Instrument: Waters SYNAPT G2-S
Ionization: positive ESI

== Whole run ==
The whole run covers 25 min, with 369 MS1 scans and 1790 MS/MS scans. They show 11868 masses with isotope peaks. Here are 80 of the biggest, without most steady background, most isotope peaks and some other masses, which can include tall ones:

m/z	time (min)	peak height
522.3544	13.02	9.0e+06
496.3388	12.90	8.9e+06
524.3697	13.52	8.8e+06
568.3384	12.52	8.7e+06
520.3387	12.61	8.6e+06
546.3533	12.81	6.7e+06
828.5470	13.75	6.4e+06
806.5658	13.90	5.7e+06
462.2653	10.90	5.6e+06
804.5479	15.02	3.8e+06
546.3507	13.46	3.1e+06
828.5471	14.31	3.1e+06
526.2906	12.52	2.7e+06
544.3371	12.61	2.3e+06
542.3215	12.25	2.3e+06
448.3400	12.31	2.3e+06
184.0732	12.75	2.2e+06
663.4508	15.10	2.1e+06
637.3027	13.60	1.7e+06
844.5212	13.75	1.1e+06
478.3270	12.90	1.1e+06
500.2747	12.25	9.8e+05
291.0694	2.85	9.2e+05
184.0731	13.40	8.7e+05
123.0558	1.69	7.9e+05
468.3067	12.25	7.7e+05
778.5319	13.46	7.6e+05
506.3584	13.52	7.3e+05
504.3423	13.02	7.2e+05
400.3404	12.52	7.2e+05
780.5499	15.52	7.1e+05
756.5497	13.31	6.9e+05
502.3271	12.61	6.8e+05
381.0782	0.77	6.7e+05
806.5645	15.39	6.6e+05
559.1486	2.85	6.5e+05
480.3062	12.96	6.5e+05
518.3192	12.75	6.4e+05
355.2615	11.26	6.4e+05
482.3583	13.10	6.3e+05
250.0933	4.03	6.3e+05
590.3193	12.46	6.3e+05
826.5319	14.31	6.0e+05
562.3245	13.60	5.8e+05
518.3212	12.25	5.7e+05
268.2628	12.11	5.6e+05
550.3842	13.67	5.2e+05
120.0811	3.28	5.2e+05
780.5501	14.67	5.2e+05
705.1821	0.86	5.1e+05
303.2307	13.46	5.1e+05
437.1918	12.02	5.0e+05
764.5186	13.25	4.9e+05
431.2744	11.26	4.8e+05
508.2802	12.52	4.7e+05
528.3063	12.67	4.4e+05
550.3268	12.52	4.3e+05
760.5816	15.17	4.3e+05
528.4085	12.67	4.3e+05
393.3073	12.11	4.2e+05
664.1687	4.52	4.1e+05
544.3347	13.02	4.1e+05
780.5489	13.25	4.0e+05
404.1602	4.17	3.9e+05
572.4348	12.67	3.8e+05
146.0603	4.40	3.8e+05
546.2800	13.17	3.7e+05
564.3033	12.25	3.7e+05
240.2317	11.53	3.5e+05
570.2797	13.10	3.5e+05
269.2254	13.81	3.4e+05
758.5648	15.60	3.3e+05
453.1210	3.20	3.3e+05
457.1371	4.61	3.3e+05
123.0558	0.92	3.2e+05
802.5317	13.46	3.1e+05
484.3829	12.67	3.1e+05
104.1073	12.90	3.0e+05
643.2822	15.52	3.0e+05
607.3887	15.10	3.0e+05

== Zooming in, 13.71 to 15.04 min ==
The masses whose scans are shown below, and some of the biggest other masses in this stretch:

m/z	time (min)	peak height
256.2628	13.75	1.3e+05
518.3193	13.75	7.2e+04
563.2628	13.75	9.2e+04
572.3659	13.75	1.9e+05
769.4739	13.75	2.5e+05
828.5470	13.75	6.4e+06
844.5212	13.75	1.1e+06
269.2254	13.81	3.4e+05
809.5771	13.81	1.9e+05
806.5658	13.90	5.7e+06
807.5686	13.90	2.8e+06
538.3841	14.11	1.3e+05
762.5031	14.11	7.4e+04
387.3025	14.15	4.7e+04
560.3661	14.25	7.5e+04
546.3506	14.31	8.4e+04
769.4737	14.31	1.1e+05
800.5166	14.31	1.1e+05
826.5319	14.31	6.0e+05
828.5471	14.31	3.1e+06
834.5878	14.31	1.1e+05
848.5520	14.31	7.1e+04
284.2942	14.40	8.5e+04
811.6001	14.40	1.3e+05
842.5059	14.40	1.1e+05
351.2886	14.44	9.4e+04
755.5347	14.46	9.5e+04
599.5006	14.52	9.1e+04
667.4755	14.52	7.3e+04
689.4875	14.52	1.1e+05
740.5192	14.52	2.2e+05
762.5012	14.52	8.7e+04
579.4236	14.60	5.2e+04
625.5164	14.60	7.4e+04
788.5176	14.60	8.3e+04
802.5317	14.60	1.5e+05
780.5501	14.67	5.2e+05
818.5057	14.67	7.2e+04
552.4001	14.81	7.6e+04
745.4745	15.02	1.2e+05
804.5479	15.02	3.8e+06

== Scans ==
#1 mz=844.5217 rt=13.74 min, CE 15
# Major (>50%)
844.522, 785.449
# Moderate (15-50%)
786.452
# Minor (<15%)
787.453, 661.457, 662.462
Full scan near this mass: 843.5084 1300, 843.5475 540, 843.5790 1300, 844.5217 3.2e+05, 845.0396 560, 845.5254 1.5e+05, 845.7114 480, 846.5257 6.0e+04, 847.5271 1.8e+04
Tentative composition C46H80KNO8P+. Another ion of the same compound would help confirm this.

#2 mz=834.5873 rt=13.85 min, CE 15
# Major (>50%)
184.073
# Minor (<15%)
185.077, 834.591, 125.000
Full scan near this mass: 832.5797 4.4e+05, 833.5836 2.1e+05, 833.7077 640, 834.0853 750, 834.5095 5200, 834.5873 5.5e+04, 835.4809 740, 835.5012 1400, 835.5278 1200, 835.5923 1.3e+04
Likely the lipid PC 40:7 (C48H82NO8P, [M+H]+). What was isolated is the M+2 isotope of that ion. Confidence 0.90.

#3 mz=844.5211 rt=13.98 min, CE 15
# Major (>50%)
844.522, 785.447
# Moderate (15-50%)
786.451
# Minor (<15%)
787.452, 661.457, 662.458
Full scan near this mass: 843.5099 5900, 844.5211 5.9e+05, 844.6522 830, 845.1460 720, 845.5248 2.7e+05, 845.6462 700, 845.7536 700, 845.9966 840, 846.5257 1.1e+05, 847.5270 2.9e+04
Tentative composition C46H80KNO8P+. Another ion of the same compound would help confirm this.

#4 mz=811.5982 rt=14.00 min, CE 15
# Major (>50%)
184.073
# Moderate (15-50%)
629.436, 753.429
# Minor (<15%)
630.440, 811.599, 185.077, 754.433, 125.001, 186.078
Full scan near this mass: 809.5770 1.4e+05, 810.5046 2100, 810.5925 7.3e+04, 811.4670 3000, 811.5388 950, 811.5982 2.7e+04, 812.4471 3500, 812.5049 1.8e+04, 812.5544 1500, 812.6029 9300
Likely the lipid PC 38:4 (C46H84NO8P, [M+H]+). What was isolated is the M+1 isotope of that ion. Confidence 0.85.

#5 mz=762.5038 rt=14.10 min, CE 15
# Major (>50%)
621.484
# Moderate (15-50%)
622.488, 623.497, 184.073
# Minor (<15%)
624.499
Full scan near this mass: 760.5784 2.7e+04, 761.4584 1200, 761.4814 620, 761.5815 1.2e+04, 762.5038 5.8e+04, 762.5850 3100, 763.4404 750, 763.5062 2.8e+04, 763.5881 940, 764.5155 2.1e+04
Composition C43H73NO8P+; not identified further.

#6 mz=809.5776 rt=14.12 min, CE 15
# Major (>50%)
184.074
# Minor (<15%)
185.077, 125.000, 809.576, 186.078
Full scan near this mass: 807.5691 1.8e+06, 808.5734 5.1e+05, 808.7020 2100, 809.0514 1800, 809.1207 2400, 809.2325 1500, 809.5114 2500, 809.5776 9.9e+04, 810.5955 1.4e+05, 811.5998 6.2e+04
Tentative composition C45H82N2O8P+. Another ion of the same compound would help confirm this. Confidence 0.61.
Assigned peaks:
  809.576: precursor
  184.074: C5H15NO4P+
  125.000: C2H6O4P+

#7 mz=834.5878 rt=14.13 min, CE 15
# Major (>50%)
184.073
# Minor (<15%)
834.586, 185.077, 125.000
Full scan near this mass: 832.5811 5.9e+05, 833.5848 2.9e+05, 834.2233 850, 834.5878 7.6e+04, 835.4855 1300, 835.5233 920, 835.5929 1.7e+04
Likely the lipid PC 40:7 (C48H82NO8P, [M+H]+). What was isolated is the M+2 isotope of that ion. Confidence 0.90.

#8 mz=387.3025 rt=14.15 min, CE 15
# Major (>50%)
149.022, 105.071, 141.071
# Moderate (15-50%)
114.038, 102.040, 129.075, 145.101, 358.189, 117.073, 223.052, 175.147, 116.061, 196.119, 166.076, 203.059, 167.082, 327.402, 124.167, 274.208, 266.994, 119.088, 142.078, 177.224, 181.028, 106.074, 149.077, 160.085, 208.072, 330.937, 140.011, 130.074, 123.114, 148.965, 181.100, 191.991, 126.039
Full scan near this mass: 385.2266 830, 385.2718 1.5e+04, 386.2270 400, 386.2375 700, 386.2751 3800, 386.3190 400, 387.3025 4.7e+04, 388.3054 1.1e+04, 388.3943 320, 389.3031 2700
Small ions: 145.101 C11H13+, 141.071 C11H9+, 105.071 C8H9+.

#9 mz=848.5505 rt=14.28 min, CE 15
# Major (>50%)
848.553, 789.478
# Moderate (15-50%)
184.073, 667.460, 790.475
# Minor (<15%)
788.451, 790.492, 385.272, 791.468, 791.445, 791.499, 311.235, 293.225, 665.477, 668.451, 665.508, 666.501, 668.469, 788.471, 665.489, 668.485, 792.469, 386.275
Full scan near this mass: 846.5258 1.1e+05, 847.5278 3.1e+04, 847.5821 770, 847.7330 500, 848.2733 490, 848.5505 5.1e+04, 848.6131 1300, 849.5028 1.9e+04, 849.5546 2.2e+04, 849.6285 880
Tentative composition C46H84KNO8P+. Another ion of the same compound would help confirm this.

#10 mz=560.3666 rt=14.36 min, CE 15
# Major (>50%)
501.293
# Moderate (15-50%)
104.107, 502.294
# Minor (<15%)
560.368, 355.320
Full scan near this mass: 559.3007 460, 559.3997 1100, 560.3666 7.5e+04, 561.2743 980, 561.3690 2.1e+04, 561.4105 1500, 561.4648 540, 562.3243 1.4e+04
Composition C27H56NNaO7P+; not identified further.

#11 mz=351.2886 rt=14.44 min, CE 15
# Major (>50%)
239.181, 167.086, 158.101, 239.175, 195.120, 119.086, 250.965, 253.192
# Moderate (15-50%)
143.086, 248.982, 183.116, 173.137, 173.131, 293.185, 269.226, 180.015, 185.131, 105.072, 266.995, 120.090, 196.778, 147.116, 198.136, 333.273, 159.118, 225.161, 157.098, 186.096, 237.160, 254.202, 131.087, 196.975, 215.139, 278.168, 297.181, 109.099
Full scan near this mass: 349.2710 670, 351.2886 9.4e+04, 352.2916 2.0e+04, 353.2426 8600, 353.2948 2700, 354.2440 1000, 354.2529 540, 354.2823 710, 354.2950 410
Small ions: 147.116 C11H15+, 143.086 C11H11+, 119.086 C9H11+.

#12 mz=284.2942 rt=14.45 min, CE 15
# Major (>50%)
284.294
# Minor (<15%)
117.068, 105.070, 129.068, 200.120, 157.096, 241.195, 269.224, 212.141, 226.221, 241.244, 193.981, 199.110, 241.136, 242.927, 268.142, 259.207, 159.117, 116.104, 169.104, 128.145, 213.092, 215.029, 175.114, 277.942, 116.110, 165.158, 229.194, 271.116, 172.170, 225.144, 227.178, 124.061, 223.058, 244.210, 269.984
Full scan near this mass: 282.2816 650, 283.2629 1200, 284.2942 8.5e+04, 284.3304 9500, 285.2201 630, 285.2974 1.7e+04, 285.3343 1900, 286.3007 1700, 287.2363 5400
Tentative composition C18H38NO+. This scan alone may not settle the call.

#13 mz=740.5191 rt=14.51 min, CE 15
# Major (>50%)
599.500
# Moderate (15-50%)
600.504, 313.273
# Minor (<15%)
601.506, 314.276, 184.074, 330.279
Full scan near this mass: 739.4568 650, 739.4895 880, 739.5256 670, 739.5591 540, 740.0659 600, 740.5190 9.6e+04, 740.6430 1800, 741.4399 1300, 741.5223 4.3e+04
Composition C41H75NO8P+; not identified further.

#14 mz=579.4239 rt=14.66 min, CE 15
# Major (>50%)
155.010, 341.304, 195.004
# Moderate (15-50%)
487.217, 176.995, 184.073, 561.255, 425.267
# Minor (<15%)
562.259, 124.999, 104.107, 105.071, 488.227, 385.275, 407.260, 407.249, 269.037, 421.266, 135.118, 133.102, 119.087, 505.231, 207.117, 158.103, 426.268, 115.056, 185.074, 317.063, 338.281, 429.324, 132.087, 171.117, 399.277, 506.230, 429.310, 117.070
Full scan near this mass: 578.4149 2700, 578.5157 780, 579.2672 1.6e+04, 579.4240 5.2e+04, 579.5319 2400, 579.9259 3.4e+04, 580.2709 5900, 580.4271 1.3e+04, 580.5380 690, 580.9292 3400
Small ions: 133.102 C10H13+, 105.071 C8H9+, 104.107 C5H14NO+. The spectrum may be mixed.

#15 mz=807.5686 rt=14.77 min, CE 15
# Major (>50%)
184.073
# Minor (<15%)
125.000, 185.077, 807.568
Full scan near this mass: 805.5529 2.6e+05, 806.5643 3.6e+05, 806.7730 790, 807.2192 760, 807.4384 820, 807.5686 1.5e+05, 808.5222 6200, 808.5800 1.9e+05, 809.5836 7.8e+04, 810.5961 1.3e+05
Likely the lipid PC 38:6 (C46H80NO8P, [M+H]+). What was isolated is the M+1 isotope of that ion. Confidence 0.88.

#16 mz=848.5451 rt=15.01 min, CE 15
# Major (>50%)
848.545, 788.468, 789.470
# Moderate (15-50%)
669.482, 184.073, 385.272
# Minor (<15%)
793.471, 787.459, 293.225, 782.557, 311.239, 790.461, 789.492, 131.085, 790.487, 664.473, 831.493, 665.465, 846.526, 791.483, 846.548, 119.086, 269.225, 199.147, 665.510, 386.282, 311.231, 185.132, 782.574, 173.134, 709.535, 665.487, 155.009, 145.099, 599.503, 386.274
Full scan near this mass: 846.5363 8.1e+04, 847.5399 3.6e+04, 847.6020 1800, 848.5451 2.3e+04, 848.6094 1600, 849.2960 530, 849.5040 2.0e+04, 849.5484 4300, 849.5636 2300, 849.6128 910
Small ions: 131.085 C10H11+, 119.086 C9H11+.

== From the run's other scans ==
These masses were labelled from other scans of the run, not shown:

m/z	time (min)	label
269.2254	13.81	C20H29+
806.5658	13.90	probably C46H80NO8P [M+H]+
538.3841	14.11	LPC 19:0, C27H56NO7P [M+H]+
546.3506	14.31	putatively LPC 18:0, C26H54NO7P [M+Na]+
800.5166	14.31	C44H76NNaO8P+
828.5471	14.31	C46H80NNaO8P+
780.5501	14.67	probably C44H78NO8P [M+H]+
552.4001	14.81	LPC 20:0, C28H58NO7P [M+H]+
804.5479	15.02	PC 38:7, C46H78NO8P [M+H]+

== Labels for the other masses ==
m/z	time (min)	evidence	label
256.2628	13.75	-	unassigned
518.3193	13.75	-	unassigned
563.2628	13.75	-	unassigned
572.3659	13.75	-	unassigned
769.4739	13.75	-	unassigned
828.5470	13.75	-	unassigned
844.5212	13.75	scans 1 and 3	tentatively C46H80KNO8P+
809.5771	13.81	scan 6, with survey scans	probably an isotope peak of 806.5658, and not the ion that its scan alone suggests
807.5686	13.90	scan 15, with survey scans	probably an isotope peak of 806.5658
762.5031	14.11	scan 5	probably C43H73NO8P+
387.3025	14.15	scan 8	unassigned
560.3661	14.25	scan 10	probably C27H56NNaO7P+
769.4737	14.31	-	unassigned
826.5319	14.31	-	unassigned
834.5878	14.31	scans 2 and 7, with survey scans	probably an isotope peak of 832.5802
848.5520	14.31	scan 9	tentatively C46H84KNO8P+
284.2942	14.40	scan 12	tentatively C18H38NO+
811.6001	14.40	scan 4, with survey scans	probably an isotope peak of 810.5953
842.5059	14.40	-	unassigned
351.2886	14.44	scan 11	unassigned
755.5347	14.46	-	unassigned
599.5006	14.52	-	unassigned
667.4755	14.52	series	likely an ethoxylated polymer, in a series with steps of C2H4O
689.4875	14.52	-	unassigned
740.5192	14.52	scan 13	probably C41H75NO8P+
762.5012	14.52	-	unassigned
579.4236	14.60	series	likely an ethoxylated polymer, in a series with steps of C2H4O
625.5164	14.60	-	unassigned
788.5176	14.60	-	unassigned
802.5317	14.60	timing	probably [M+Na]+ of the molecule that gives 780.5501 (C44H78NO8P)
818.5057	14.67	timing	probably [M+K]+ of the molecule that gives 780.5501 (C44H78NO8P)
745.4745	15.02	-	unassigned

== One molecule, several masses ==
- At 14.67 min, 3 masses probably come from one molecule, C44H78NO8P: 780.5501 [M+H]+, 802.5317 [M+Na]+ and 818.5057 [M+K]+.